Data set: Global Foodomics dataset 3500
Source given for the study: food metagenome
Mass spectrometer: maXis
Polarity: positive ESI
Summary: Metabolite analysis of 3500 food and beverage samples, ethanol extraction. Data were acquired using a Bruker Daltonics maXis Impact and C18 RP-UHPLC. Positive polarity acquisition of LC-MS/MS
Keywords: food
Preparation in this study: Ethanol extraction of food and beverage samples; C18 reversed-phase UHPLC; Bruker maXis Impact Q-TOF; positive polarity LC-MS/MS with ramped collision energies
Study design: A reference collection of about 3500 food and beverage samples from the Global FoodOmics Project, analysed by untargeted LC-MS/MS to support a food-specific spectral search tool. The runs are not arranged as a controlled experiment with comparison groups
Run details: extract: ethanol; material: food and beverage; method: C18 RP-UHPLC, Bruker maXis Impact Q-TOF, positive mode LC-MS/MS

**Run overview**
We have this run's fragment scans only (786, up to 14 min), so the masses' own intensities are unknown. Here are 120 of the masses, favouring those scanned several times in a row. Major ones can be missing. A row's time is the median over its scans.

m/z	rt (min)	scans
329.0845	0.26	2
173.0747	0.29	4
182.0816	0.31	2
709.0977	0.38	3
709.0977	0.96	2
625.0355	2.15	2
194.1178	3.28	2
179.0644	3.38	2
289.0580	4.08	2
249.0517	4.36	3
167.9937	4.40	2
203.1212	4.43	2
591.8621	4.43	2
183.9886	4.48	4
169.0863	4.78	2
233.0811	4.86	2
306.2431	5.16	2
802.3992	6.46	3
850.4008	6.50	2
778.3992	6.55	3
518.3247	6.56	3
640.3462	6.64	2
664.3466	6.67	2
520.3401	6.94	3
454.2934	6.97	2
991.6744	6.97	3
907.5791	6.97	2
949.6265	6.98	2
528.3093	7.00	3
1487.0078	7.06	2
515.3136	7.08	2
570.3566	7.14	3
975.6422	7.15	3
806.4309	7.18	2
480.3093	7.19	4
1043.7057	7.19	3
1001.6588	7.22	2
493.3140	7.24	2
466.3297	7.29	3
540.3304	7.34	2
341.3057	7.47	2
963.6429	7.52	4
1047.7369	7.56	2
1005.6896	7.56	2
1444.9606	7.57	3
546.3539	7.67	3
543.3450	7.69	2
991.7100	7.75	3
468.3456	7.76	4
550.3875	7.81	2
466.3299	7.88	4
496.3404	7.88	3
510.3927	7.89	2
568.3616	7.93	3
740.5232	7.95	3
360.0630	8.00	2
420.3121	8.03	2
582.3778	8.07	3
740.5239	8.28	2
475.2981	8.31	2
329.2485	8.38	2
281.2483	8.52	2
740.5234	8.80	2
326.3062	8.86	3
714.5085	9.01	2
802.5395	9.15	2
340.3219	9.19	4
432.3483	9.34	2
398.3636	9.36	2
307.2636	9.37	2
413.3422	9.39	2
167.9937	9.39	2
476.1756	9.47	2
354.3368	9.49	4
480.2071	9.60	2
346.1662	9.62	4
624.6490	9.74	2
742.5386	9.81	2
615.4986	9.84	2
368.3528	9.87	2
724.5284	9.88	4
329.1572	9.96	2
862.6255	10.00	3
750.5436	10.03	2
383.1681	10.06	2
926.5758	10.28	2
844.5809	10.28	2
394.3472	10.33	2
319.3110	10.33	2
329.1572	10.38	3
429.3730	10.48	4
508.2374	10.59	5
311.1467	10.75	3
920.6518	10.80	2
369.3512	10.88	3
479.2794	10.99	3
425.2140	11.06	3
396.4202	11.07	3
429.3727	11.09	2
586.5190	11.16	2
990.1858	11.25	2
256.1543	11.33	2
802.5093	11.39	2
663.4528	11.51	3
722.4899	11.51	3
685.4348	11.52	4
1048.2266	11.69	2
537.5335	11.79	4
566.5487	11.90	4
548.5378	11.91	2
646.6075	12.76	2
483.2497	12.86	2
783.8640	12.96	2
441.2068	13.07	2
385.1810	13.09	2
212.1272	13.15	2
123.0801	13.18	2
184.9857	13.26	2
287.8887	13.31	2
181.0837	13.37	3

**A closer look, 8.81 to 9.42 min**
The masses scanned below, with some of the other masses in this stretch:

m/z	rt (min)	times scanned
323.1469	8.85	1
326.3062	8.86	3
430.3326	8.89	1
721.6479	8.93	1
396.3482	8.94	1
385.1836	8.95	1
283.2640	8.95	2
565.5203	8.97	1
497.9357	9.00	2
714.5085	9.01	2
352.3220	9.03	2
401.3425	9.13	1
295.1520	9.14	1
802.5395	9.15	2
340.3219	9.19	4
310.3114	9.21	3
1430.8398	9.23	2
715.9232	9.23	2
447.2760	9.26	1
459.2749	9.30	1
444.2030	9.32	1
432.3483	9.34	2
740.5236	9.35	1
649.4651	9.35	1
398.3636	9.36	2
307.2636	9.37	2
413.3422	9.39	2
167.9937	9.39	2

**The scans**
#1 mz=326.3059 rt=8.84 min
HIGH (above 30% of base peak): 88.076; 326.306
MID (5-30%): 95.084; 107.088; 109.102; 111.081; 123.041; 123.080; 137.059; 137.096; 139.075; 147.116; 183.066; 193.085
The ion is C20H40NO2+. This scan alone may not settle the call. (p = 0.98).
Fragment ions:
326.306 precursor
139.075 C8H11O2+
137.096 C9H13O+
123.080 C8H11O+
111.081 C7H11O+
109.102 C8H13+
88.076 C4H10NO+

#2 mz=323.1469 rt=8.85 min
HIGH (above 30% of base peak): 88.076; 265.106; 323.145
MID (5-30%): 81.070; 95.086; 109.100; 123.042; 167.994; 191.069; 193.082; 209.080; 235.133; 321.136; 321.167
Tentative composition C15H24NaO6+. (p = 0.52).
Fragment ions:
323.145 precursor
265.106 C12H18NaO5+
235.133 C14H19O3+
209.080 C11H13O4+
191.069 C9H12NaO3+
95.086 C7H11+
81.070 C6H9+

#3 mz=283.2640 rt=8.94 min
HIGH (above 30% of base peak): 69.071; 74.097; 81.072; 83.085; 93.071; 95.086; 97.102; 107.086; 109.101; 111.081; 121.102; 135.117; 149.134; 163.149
Ion C18H35O2+, likely [M+H]+ of C18H34O2; structure open. (p = 0.84).
Fragment ions:
135.117 C10H15+
121.102 C9H13+
111.081 C7H11O+
109.101 C8H13+
107.086 C8H11+
97.102 C7H13+
95.086 C7H11+
93.071 C7H9+
83.085 C6H11+
69.071 C5H9+

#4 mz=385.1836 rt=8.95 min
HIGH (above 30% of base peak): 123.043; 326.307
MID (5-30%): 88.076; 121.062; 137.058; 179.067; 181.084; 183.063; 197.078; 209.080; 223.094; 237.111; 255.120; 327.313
Tentative composition C17H30NaO8+.

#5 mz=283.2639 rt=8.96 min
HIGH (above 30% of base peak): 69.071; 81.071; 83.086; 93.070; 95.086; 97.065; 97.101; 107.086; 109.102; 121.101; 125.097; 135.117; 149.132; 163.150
Ion C18H35O2+, likely [M+H]+ of C18H34O2; structure open. (p = 0.84).
Fragment ions:
149.132 C11H17+
135.117 C10H15+
125.097 C8H13O+
121.101 C9H13+
109.102 C8H13+
107.086 C8H11+
97.101 C7H13+
97.065 C6H9O+
95.086 C7H11+
93.070 C7H9+
83.086 C6H11+
81.071 C6H9+

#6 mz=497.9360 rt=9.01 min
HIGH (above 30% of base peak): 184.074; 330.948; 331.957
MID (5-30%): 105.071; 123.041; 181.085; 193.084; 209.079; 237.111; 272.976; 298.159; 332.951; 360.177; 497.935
Not annotated.

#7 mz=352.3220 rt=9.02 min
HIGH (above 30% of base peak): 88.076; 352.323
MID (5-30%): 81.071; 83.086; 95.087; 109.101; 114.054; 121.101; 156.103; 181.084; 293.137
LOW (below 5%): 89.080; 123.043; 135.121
Tentatively 1-morpholin-4-yloctadec-9-en-1-one, CCCCCCCCC=CCCCCCCCC(=O)N1CCOCC1 or a related isomer (C22H41NO2, [M+H]+). (p = 0.69).
Fragment ions:
352.323 precursor
156.103 C8H14NO2+
121.101 C9H13+
114.054 C5H8NO2+
109.101 C8H13+
88.076 C4H10NO+
83.086 C6H11+
81.071 C6H9+

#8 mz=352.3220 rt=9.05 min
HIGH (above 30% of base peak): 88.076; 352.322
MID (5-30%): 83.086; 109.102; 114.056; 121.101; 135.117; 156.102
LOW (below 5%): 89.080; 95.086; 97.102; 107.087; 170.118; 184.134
Tentatively 1-morpholin-4-yloctadec-9-en-1-one, CCCCCCCCC=CCCCCCCCC(=O)N1CCOCC1 or a related isomer (C22H41NO2, [M+H]+). (p = 0.70).
Fragment ions:
352.322 precursor
184.134 C10H18NO2+
170.118 C9H16NO2+
156.102 C8H14NO2+
135.117 C10H15+
121.101 C9H13+
114.056 C5H8NO2+
109.102 C8H13+
97.102 C7H13+
95.086 C7H11+
88.076 C4H10NO+
83.086 C6H11+

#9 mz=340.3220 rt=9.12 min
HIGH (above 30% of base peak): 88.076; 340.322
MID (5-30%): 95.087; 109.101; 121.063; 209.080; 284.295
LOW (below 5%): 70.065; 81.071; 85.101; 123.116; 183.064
Ion C21H42NO2+, likely [M+H]+ of C21H41NO2; structure open. (p = 0.78).
Possible structures for C21H41NO2 [M+H]+ (probability):
0.28 1-morpholin-4-ylheptadecan-1-one, CCCCCCCCCCCCCCCCC(=O)N1CCOCC1
0.72 not listed
Fragment ions:
340.322 precursor
284.295 C18H38NO+
123.116 C9H15+
109.101 C8H13+
95.087 C7H11+
88.076 C4H10NO+
85.101 C6H13+
81.071 C6H9+
70.065 C4H8N+

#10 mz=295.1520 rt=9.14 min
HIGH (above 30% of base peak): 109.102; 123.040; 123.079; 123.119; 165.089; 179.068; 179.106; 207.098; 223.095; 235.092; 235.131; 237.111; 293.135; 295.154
Neutral losses: C2H4O2 to 235.131. Fragments with one fitting formula: 109.102 C8H13+.

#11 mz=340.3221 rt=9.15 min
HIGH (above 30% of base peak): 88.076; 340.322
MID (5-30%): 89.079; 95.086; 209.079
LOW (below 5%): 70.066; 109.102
Ion C21H42NO2+, likely [M+H]+ of C21H41NO2; structure open. (p = 0.79).
Possible structures for C21H41NO2 [M+H]+ (probability):
0.28 1-morpholin-4-ylheptadecan-1-one, CCCCCCCCCCCCCCCCC(=O)N1CCOCC1
0.72 not listed
Fragment ions:
340.322 precursor
109.102 C8H13+
95.086 C7H11+
88.076 C4H10NO+
70.066 C4H8N+

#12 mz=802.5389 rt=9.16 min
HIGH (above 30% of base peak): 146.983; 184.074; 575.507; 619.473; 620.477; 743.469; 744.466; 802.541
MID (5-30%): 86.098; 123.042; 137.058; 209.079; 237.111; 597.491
Likely the lipid PC 38:8 (C46H76NO8P, [M+H]+). (p = 0.76).
Fragment ions:
802.541 precursor
743.469 C43H68O8P+
184.074 C5H15NO4P+

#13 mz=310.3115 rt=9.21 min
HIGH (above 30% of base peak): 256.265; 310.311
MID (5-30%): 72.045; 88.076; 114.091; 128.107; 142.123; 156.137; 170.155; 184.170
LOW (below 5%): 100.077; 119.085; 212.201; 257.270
Tentative composition C20H40NO+. (p = 0.85).
Fragment ions:
310.311 precursor
256.265 C16H34NO+
212.201 C13H26NO+
184.170 C11H22NO+
170.155 C10H20NO+
142.123 C8H16NO+
128.107 C7H14NO+
119.085 C9H11+
114.091 C6H12NO+
88.076 C4H10NO+
72.045 C3H6NO+

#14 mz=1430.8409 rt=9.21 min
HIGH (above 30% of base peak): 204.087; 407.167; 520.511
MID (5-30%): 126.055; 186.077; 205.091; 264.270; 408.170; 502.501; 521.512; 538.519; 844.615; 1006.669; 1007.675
Ion C68H124N3O28+, likely [M+H]+ of C68H123N3O28; structure open. (p = 0.98).
Possible structures for C68H123N3O28 [M+H]+ (probability):
0.19 Forssman d18:1/16:0, CCCCCCCCCCCCCC=CC(O)C(COC1OC(CO)C(OC2OC(CO)C(OC3OC(CO)C(O)C(OC4OC(CO)C(O)C(OC5OC(CO)C(O)C(O)C5NC(C)=O)C4NC(C)=O)C3O)C(O)C2O)C(O)C1O)NC(=O)CCCCCCCCCCCCCCC
0.17 i-Forssman d18:1/16:0, CCCCCCCCCCCCCC=CC(O)C(COC1OC(CO)C(OC2OC(CO)C(O)C(OC3OC(CO)C(O)C(OC4OC(CO)C(O)C(OC5OC(CO)C(O)C(O)C5NC(C)=O)C4NC(C)=O)C3O)C2O)C(O)C1O)NC(=O)CCCCCCCCCCCCCCC
0.04 CCCCCCCCCCCCCC=CC(O)C(COC1OC(CO)C(OC2OC(CO)C(OC3OC(CO)C(O)C(OC4OC(COC5OC(CO)C(O)C(O)C5NC(C)=O)C(O)C(O)C4NC(C)=O)C3O)C(O)C2O)C(O)C1O)NC(=O)CCCCCCCCCCCCCCC
0.60 not listed
Fragment ions:
1006.669 C52H96NO17+
407.167 C16H27N2O10+
204.087 C8H14NO5+
186.077 C8H12NO4+
126.055 C6H8NO2+

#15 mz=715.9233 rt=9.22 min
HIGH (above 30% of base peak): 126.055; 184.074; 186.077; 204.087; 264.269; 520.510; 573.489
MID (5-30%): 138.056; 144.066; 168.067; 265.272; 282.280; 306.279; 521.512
Fragments with one fitting formula: 144.066 C6H10NO3+, 138.056 C7H8NO2+, 126.055 C6H8NO2+.

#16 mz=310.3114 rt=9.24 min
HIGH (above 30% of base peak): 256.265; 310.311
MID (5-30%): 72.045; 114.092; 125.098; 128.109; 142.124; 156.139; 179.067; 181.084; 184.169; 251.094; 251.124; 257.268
Ion C20H40NO+, likely [M+H]+ of C20H39NO; structure open. This scan alone may not settle the call. (p = 0.71).
Fragment ions:
310.311 precursor
256.265 C16H34NO+
184.169 C11H22NO+
156.139 C9H18NO+
114.092 C6H12NO+
72.045 C3H6NO+

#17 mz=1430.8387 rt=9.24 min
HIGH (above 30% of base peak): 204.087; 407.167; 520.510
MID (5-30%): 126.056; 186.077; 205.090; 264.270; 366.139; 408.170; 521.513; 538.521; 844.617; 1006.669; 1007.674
Ion C68H124N3O28+, likely [M+H]+ of C68H123N3O28; structure open. (p = 0.98).
Possible structures for C68H123N3O28 [M+H]+ (probability):
0.19 Forssman d18:1/16:0, CCCCCCCCCCCCCC=CC(O)C(COC1OC(CO)C(OC2OC(CO)C(OC3OC(CO)C(O)C(OC4OC(CO)C(O)C(OC5OC(CO)C(O)C(O)C5NC(C)=O)C4NC(C)=O)C3O)C(O)C2O)C(O)C1O)NC(=O)CCCCCCCCCCCCCCC
0.17 i-Forssman d18:1/16:0, CCCCCCCCCCCCCC=CC(O)C(COC1OC(CO)C(OC2OC(CO)C(O)C(OC3OC(CO)C(O)C(OC4OC(CO)C(O)C(OC5OC(CO)C(O)C(O)C5NC(C)=O)C4NC(C)=O)C3O)C2O)C(O)C1O)NC(=O)CCCCCCCCCCCCCCC
0.04 CCCCCCCCCCCCCC=CC(O)C(COC1OC(CO)C(OC2OC(CO)C(OC3OC(CO)C(O)C(OC4OC(COC5OC(CO)C(O)C(O)C5NC(C)=O)C(O)C(O)C4NC(C)=O)C3O)C(O)C2O)C(O)C1O)NC(=O)CCCCCCCCCCCCCCC
0.60 not listed
Fragment ions:
1007.674 C49H99O20+
407.167 C16H27N2O10+
366.139 C14H24NO10+
204.087 C8H14NO5+
186.077 C8H12NO4+
126.056 C6H8NO2+

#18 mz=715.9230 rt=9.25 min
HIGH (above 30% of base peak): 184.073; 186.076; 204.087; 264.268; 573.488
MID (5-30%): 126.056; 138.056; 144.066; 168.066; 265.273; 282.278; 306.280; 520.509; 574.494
Fragments with one fitting formula: 168.066 C8H10NO3+, 144.066 C6H10NO3+, 126.056 C6H8NO2+.

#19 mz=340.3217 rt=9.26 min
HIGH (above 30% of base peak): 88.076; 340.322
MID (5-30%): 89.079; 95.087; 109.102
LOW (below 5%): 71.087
Ion C21H42NO2+, likely [M+H]+ of C21H41NO2; structure open. (p = 0.80).
Possible structures for C21H41NO2 [M+H]+ (probability):
0.28 1-morpholin-4-ylheptadecan-1-one, CCCCCCCCCCCCCCCCC(=O)N1CCOCC1
0.72 not listed
Fragment ions:
340.322 precursor
109.102 C8H13+
95.087 C7H11+
88.076 C4H10NO+
71.087 C5H11+

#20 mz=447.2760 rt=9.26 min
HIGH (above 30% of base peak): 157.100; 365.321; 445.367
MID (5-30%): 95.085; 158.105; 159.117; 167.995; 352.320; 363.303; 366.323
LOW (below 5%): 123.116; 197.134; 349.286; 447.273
Fragments with one fitting formula: 159.117 C12H15+, 95.085 C7H11+.

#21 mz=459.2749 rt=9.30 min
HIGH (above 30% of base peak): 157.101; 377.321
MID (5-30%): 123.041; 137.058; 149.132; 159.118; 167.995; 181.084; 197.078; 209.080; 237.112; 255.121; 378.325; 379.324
Tentative composition C27H39O6+. Some main peaks are unassigned, so the spectrum may be mixed.

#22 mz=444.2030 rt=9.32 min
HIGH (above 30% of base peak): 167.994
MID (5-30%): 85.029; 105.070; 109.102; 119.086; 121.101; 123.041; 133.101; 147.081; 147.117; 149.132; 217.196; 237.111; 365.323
Fragments with one fitting formula: 149.132 C11H17+, 147.117 C11H15+, 133.101 C10H13+, 121.101 C9H13+, 119.086 C9H11+, 105.070 C8H9+, 85.029 C4H5O2+.

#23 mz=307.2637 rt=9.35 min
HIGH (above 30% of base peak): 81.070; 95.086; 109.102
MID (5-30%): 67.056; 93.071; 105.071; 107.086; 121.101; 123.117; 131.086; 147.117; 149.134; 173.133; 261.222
Ion C20H35O2+, likely [M+H]+ of C20H34O2; structure open. (p = 0.95).
Fragment ions:
261.222 C18H29O+
147.117 C11H15+
131.086 C10H11+
123.117 C9H15+
121.101 C9H13+
109.102 C8H13+
107.086 C8H11+
105.071 C8H9+
95.086 C7H11+
93.071 C7H9+
81.070 C6H9+

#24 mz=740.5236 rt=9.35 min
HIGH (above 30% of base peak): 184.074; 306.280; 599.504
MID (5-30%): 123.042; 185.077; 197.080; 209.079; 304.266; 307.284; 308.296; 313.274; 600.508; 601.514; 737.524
The ion is C41H75NO8P+. This scan alone may not settle the call. (p = 0.97).
Fragment ions:
599.504 C39H67O4+
313.274 C19H37O3+
308.296 C20H38NO+
306.280 C20H36NO+
184.074 C5H15NO4P+

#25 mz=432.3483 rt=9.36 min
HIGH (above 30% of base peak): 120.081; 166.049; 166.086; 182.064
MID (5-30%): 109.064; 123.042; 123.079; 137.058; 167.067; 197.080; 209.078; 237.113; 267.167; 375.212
The ion is C27H46NO3+.

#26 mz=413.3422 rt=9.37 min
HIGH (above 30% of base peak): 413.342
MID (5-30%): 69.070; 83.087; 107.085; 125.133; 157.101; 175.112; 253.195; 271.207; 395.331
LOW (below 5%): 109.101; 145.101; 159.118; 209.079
Ion C28H45O2+, likely [M+H]+ of C28H44O2; structure open. (p = 0.86).
Fragment ions:
413.342 precursor
395.331 C28H43O+
271.207 C19H27O+
253.195 C19H25+
175.112 C12H15O+
159.118 C12H15+
157.101 C12H13+
145.101 C11H13+
125.133 C9H17+
109.101 C8H13+
107.085 C8H11+
69.070 C5H9+

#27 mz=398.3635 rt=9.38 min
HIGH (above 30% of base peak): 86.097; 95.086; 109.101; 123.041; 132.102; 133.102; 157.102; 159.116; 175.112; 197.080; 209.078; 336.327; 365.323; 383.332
Tentative composition C24H48NO3+. (p = 0.80).
Possible structures for C24H47NO3 [M+H]+ (probability):
0.07 4-methyl-2-(octadecanoylamino)pentanoic acid, CCCCCCCCCCCCCCCCCC(=O)NC(CC(C)C)C(=O)O
0.07 2-(octadecanoylamino)hexanoic acid, CCCCCCCCCCCCCCCCCC(=O)NC(CCCC)C(=O)O
0.86 not listed
Fragment ions:
336.327 C22H42NO+
175.112 C12H15O+
157.102 C12H13+
133.102 C10H13+
132.102 C6H14NO2+
109.101 C8H13+
95.086 C7H11+
86.097 C5H12N+

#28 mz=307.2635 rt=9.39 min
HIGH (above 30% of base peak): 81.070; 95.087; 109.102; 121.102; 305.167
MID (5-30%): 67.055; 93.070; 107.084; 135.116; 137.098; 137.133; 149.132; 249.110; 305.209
The ion is C20H35O2+.

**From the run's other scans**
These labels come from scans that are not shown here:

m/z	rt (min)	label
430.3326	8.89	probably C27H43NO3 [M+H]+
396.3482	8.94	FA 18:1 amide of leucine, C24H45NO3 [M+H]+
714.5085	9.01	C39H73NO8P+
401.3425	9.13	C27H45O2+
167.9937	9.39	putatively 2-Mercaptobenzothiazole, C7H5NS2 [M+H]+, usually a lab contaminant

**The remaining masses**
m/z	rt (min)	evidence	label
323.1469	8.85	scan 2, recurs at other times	tentatively C15H24NaO6+ (perhaps background, or a peak's tail)
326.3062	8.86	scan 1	probably C20H40NO2+
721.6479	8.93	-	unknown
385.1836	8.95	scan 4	tentatively C17H30NaO8+
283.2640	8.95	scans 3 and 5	probably C18H34O2 [M+H]+
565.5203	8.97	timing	probably [2M+H]+ of the molecule that gives 283.2640 (C18H34O2)
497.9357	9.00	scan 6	unknown
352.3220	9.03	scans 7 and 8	tentatively 1-morpholin-4-yloctadec-9-en-1-one or an isomer, C22H41NO2 [M+H]+, usually a lab contaminant
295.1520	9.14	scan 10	unknown
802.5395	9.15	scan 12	likely PC 38:8, C46H76NO8P [M+H]+
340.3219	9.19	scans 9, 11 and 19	probably C21H41NO2 [M+H]+
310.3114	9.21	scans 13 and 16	probably C20H39NO [M+H]+
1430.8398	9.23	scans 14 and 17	probably C68H123N3O28 [M+H]+
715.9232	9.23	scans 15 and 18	unknown
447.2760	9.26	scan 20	unknown
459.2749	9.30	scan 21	tentatively C27H39O6+ (the spectrum may be mixed)
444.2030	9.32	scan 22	unknown
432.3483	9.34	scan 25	probably C27H46NO3+
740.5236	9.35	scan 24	probably C41H75NO8P+
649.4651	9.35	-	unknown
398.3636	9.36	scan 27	tentatively C24H48NO3+
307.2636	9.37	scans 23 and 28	probably C20H34O2 [M+H]+
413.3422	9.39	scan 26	probably C28H44O2 [M+H]+

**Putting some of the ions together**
- At 8.95 min, 2 masses probably come from one molecule, C18H34O2: 283.2640 [M+H]+ and 565.5203 [2M+H]+.